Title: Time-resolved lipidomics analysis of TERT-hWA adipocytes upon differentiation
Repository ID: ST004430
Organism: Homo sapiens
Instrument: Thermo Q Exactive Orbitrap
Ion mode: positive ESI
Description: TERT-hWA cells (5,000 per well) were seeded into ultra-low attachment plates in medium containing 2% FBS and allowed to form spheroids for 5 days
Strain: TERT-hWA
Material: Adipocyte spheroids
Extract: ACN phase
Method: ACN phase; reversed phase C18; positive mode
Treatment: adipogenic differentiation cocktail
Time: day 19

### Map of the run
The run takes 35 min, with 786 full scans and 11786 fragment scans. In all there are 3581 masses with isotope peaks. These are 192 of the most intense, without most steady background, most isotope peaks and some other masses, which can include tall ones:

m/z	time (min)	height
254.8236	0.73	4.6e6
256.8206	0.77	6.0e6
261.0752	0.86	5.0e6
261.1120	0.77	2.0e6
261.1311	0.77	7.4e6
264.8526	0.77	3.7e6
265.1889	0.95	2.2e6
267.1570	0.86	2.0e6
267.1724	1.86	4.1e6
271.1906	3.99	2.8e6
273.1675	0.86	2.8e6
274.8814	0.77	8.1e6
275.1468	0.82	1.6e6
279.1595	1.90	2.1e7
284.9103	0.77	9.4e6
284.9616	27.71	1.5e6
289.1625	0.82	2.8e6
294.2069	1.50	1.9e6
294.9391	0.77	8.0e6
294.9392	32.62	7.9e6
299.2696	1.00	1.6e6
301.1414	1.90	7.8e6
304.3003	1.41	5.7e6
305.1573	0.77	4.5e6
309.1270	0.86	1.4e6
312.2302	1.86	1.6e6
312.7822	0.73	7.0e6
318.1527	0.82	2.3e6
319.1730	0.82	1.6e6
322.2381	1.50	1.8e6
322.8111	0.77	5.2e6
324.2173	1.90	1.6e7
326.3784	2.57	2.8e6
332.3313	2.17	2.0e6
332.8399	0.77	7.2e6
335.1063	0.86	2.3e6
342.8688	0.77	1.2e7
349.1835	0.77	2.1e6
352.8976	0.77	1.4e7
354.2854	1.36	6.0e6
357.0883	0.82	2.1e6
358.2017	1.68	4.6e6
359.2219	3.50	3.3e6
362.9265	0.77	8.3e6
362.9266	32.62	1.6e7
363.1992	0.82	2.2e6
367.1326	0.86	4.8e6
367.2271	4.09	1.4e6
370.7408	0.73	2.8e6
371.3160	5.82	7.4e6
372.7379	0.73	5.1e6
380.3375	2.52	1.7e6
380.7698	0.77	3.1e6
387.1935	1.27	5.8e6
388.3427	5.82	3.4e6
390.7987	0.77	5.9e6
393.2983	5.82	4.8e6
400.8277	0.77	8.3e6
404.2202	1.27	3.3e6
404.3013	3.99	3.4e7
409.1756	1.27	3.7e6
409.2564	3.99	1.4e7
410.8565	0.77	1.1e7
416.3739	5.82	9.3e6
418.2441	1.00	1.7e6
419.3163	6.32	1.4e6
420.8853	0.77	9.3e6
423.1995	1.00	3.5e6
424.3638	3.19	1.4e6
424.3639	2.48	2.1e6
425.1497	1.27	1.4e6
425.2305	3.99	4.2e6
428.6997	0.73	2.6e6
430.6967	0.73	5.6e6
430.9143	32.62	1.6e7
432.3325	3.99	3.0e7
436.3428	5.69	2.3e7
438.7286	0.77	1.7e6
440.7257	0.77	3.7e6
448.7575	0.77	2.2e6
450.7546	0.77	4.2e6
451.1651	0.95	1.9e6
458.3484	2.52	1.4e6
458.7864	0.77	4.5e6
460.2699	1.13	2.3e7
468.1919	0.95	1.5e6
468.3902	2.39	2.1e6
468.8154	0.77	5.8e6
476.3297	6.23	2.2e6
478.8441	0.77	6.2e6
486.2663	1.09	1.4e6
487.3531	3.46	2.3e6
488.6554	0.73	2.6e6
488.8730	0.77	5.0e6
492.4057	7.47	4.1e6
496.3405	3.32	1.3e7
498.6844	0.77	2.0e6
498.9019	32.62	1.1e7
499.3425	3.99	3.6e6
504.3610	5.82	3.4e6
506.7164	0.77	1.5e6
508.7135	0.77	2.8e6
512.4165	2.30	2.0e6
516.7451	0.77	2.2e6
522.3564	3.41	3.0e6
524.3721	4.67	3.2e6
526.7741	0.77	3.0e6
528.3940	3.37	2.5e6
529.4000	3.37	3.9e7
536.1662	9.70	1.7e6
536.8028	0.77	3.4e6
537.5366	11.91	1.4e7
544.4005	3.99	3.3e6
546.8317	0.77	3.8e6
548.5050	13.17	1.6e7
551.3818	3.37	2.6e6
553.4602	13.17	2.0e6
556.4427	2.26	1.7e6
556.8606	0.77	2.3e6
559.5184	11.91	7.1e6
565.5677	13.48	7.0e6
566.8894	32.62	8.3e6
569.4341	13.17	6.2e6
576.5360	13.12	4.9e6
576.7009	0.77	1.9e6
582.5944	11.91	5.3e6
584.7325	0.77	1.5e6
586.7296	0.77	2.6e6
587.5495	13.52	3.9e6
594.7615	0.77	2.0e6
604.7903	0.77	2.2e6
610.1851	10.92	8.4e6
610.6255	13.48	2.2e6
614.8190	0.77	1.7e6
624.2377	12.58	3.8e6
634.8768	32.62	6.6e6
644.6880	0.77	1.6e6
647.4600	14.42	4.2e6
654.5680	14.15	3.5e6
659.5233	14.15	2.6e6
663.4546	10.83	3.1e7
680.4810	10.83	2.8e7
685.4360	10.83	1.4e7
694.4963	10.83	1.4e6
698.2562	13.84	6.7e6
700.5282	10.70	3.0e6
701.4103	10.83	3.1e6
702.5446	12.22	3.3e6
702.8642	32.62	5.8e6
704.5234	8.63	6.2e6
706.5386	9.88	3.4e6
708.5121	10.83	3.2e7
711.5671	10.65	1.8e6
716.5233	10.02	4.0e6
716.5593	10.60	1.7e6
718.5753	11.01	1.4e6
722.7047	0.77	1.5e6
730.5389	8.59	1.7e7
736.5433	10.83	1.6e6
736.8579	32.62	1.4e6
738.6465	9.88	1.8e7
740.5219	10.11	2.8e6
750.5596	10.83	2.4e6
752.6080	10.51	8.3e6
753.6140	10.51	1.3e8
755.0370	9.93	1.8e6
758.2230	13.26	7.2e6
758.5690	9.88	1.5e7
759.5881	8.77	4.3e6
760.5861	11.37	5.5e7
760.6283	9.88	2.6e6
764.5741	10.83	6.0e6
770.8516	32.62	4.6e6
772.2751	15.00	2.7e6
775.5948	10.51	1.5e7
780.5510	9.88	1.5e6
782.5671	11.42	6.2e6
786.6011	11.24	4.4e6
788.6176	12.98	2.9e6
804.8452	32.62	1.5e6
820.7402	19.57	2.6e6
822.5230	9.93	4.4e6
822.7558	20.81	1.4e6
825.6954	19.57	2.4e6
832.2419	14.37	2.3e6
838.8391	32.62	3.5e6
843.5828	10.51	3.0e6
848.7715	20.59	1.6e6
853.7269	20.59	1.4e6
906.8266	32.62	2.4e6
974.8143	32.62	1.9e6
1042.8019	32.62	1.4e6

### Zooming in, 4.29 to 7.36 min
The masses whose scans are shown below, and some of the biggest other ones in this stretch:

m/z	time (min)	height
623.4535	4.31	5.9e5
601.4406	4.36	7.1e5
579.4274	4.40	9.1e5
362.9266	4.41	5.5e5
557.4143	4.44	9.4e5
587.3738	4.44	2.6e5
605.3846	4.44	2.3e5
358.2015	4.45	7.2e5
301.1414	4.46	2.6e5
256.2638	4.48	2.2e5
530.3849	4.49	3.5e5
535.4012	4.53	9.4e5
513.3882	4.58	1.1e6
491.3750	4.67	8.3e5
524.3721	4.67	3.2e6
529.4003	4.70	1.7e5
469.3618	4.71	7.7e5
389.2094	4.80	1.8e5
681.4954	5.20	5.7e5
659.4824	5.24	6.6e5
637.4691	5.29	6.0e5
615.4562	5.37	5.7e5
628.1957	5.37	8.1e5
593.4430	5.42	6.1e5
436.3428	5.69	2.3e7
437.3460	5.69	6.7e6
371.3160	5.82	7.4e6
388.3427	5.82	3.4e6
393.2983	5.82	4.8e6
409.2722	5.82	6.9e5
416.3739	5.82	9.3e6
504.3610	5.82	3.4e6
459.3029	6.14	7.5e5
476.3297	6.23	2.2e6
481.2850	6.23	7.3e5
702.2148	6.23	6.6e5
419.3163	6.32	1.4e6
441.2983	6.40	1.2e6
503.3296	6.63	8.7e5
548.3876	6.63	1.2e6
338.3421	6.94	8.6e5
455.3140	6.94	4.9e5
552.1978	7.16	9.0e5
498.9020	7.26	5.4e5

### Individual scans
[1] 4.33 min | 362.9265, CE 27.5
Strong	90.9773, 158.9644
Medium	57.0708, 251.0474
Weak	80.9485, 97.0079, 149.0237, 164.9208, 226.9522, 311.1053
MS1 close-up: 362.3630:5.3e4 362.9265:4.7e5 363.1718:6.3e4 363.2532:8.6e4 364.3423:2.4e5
Likely salt cluster ion. Estimated probability 0.94.

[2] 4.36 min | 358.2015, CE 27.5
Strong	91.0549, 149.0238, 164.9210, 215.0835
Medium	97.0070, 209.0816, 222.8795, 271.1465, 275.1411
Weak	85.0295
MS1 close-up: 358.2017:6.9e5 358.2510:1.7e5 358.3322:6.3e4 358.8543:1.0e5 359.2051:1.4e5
Tentative composition C21H28NO4+. A better scan would help confirm this.

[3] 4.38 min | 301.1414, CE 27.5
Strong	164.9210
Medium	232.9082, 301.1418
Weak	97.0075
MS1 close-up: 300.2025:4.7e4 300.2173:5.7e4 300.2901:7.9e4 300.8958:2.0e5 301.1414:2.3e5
The ion is C16H22NaO4+. This ion alone may not settle the call. Some main peaks are unassigned, so the spectrum may be mixed. The spectrum may be mixed.

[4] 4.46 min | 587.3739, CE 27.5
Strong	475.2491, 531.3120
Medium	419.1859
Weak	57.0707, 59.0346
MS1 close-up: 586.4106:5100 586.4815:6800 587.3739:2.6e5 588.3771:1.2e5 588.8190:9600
Mass differences fit C4H8 to 531.3120. Ranked ion formulas (unconfirmed): C38H51O5+, score 0.76. Top candidate: [M+H]+ of C38H50O5. Assuming C38H51O5+: assigned product ions: 531.3120 C34H43O5+, 475.2491 C30H35O5+, 419.1859 C26H27O5+.

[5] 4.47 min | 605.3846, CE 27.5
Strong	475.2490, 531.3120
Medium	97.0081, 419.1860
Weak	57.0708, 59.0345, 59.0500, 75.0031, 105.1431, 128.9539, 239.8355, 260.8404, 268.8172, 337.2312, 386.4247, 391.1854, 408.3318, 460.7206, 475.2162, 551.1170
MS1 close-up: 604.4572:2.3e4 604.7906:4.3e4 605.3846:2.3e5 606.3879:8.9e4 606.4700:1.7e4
Ranked ion formulas (unconfirmed): C38H53O6+, score 0.35.

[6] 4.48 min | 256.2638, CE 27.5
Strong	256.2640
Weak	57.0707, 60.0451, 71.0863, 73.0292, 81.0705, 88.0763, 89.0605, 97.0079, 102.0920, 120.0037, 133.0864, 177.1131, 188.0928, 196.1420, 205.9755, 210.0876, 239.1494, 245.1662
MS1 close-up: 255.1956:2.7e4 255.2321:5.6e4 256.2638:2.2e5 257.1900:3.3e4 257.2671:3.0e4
Tentative composition C16H34NO+. The call may need more than this one scan.

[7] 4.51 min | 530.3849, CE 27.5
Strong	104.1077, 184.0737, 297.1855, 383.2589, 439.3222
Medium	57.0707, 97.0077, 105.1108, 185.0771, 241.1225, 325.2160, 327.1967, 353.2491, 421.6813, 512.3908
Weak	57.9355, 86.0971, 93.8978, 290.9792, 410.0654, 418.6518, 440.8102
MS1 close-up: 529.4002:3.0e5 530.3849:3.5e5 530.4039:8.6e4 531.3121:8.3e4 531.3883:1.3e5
Mass differences fit C3H9NO2 to 439.3222. Ranked ion formulas (unconfirmed): C32H52NO5+, score 0.85. Assuming C32H52NO5+: fragment formulas: 439.3222 C29H43O3+, 383.2589 C25H35O3+, 353.2491 C24H33O2+, 327.1967 C21H27O3+, 297.1855 C20H25O2+, 241.1225 C16H17O2+, 57.0707 C4H9+.

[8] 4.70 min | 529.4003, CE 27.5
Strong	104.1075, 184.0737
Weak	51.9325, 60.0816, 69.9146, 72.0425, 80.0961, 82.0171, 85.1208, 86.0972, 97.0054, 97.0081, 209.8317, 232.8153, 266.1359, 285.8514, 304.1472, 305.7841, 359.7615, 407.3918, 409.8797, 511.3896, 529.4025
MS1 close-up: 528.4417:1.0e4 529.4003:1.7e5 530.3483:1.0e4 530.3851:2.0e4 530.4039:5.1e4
Ranked ion formulas (unconfirmed): C32H53N2O4+, score 0.86. Assuming C32H53N2O4+: assigned ions: 511.3896 C32H51N2O3+, 104.1075 C5H14NO+, 86.0972 C5H12N+, 60.0816 C3H10N+.

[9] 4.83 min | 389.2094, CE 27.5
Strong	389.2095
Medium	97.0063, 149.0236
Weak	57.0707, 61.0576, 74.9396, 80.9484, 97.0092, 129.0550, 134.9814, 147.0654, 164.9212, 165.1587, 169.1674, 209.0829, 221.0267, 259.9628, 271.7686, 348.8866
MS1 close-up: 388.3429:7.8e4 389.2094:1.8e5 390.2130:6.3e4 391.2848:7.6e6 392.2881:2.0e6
The ion is C24H30NaO3+. This ion alone may not settle the call.

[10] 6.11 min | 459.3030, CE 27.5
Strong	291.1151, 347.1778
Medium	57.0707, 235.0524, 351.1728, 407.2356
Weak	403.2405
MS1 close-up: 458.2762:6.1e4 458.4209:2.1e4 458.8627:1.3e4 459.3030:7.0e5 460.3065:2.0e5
[M+H]+ of C28H43O3P; best candidate, uncertain: bis(2,4-ditert-butylphenyl) hydrogen phosphite, CC(C)(C)c1ccc(OP(O)Oc2ccc(C(C)(C)C)cc2C(C)(C)C)c(C(C)(C)C)c1. Estimated probability 0.60. Likely class: Benzene and substituted derivatives.
Ranked candidates for C28H43O3P [M+H]+:
bis(2,4-ditert-butylphenyl) hydrogen phosphite, CC(C)(C)c1ccc(OP(O)Oc2ccc(C(C)(C)C)cc2C(C)(C)C)c(C(C)(C)C)c1: 0.60
other: 0.40
Assigned peaks:
403.2405 C24H36O3P+ (C4H8 lost)
347.1778 C20H28O3P+
291.1151 C16H20O3P+
235.0524 C12H12O3P+
57.0707 C4H9+

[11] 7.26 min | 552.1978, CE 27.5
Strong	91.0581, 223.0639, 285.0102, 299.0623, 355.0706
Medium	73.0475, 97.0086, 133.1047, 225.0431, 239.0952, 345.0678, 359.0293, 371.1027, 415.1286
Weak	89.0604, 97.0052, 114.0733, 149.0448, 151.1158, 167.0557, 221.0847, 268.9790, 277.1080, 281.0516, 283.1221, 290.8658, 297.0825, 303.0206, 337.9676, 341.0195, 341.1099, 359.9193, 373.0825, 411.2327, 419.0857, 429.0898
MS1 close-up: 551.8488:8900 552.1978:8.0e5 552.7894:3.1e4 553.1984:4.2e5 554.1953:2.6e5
Likely siloxane background ion. Estimated probability 0.95.

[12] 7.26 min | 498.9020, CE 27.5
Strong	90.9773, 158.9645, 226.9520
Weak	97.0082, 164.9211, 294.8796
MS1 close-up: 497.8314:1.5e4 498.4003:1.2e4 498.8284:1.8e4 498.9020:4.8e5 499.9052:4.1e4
Likely salt cluster ion. Estimated probability 0.96.

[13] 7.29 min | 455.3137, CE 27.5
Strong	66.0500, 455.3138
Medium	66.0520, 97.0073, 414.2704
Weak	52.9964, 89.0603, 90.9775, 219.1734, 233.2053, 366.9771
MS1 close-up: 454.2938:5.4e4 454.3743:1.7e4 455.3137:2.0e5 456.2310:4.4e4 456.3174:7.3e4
The ion is C27H44NaO4+. A better scan would help confirm this.

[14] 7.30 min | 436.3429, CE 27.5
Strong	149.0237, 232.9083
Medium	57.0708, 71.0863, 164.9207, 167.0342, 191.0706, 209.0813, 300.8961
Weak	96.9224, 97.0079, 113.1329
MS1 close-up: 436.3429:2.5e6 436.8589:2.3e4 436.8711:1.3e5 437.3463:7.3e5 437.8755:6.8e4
[M+NH4]+ of C26H42O4; a weak lead is Diisononyl phthalate, CC(C)CCCCCCOC(=O)c1ccccc1C(=O)OCCCCCCC(C)C or something close to it. Estimated probability 0.68. Likely class: Benzene and substituted derivatives.
Ranked candidates for C26H42O4 [M+NH4]+:
Diisononyl phthalate, CC(C)CCCCCCOC(=O)c1ccccc1C(=O)OCCCCCCC(C)C: 0.27
3-O-pentadecyl 1-O-propyl benzene-1,3-dicarboxylate, CCCCCCCCCCCCCCCOC(=O)c1cccc(C(=O)OCCC)c1: 0.03
Dinonyl phthalate, CCCCCCCCCOC(=O)c1ccccc1C(=O)OCCCCCCCCC: 0.03
Octyl decyl phthalate, CCCCCCCCCCOC(=O)c1ccccc1C(=O)OCCCCCCCC: 0.03
other: 0.64
Assigned peaks:
209.0813 C11H13O4+
191.0706 C11H11O3+
167.0342 C8H7O4+
149.0237 C8H5O3+
113.1329 C8H17+
71.0863 C5H11+
57.0708 C4H9+

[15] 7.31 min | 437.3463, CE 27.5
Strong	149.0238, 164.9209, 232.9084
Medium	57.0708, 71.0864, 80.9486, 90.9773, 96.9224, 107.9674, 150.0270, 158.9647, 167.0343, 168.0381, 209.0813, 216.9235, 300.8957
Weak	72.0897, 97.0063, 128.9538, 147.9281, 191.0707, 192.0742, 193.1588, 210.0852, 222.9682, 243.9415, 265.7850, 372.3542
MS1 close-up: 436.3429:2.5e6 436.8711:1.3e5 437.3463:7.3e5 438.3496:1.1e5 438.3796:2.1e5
The ion is C26H46NO4+. What was isolated is the M+1 isotope of that ion.

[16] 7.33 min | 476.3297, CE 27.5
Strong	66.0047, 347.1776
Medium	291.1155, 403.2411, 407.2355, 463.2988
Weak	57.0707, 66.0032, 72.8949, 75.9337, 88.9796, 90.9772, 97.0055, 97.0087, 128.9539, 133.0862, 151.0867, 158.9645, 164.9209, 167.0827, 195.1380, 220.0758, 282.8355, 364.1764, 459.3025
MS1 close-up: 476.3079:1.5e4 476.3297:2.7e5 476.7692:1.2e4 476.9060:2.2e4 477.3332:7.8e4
This mass peaks at the same time as that of scan 10, and the two masses fit one molecule, C28H43O3P, as [M+H]+ there and [M+NH4]+ here. [M+NH4]+ of C28H43O3P; best candidate, uncertain: bis(2,4-ditert-butylphenyl) hydrogen phosphite, CC(C)(C)c1ccc(OP(O)Oc2ccc(C(C)(C)C)cc2C(C)(C)C)c(C(C)(C)C)c1. Estimated probability 0.54. Likely class: Benzene and substituted derivatives.
Ranked candidates for C28H43O3P [M+NH4]+:
bis(2,4-ditert-butylphenyl) hydrogen phosphite, CC(C)(C)c1ccc(OP(O)Oc2ccc(C(C)(C)C)cc2C(C)(C)C)c(C(C)(C)C)c1: 0.54
other: 0.46
Assigned peaks:
403.2411 C24H36O3P+ (C4H11N lost)
347.1776 C20H28O3P+
291.1155 C16H20O3P+
97.0055 CH6O3P+
57.0707 C4H9+

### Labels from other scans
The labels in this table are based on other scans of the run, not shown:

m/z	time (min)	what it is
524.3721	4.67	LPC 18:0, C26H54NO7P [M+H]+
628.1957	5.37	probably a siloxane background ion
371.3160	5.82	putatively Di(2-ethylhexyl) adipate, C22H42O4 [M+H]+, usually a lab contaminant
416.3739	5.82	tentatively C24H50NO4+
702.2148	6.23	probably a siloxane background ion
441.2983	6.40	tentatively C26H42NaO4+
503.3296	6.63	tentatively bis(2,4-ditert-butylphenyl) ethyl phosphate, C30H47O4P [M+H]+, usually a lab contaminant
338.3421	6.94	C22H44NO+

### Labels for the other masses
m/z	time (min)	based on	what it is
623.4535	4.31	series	probably an ethoxylated polymer, in a series with steps of C2H4O
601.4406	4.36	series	probably an ethoxylated polymer, in a series with steps of C2H4O
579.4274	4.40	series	probably an ethoxylated polymer, in a series with steps of C2H4O
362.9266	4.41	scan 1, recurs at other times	probably a salt cluster ion (perhaps background, or a peak's tail)
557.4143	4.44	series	probably an ethoxylated polymer, in a series with steps of C2H4O
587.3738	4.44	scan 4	not assigned
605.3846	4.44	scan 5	not assigned
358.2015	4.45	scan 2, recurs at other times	tentatively C21H28NO4+ (perhaps background, or a peak's tail)
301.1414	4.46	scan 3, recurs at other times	probably C16H22NaO4+ (the spectrum may be mixed) (perhaps background, or a peak's tail)
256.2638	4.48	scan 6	tentatively C16H34NO+
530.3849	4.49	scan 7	not assigned
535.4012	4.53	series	probably an ethoxylated polymer, in a series with steps of C2H4O
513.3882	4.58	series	probably an ethoxylated polymer, in a series with steps of C2H4O
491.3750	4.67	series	probably an ethoxylated polymer, in a series with steps of C2H4O
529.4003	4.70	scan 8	not assigned
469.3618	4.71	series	probably an ethoxylated polymer, in a series with steps of C2H4O
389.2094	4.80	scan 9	probably C24H30NaO3+
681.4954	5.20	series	probably an ethoxylated polymer, in a series with steps of C2H4O
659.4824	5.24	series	probably an ethoxylated polymer, in a series with steps of C2H4O
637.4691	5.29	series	probably an ethoxylated polymer, in a series with steps of C2H4O
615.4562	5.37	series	probably an ethoxylated polymer, in a series with steps of C2H4O
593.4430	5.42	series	probably an ethoxylated polymer, in a series with steps of C2H4O
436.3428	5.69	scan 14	tentatively Diisononyl phthalate or an isomer, C26H42O4 [M+NH4]+, usually a lab contaminant
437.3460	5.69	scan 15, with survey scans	probably an isotope peak of 436.3428
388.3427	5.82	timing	probably [M+NH4]+ of the molecule that gives 371.3160 (putatively Di(2-ethylhexyl) adipate), usually a lab contaminant
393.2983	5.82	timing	probably [M+Na]+ of the molecule that gives 371.3160 (putatively Di(2-ethylhexyl) adipate), usually a lab contaminant
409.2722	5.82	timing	probably [M+K]+ of the molecule that gives 371.3160 (putatively Di(2-ethylhexyl) adipate), usually a lab contaminant
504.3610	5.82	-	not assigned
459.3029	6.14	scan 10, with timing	probably [M+H]+ of the molecule that gives 476.3297 (C28H43O3P), usually a lab contaminant
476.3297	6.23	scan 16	tentatively bis(2,4-ditert-butylphenyl) hydrogen phosphite, C28H43O3P [M+NH4]+, usually a lab contaminant
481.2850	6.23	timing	probably [M+Na]+ of the molecule that gives 476.3297 (C28H43O3P), usually a lab contaminant
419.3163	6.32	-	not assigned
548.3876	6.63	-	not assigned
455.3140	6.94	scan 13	probably C27H44NaO4+
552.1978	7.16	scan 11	probably a siloxane background ion
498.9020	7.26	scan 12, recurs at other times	probably a salt cluster ion (perhaps background, or a peak's tail)

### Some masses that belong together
- At 5.82 min, 4 masses probably come from one molecule, putatively Di(2-ethylhexyl) adipate (C22H42O4), usually a lab contaminant: 371.3160 [M+H]+, 393.2983 [M+Na]+, 388.3427 [M+NH4]+ and 409.2722 [M+K]+.
- At 6.23 min, 3 masses probably come from one molecule, tentatively bis(2,4-ditert-butylphenyl) hydrogen phosphite (C28H43O3P), usually a lab contaminant: 476.3297 [M+NH4]+, 459.3029 [M+H]+ and 481.2850 [M+Na]+.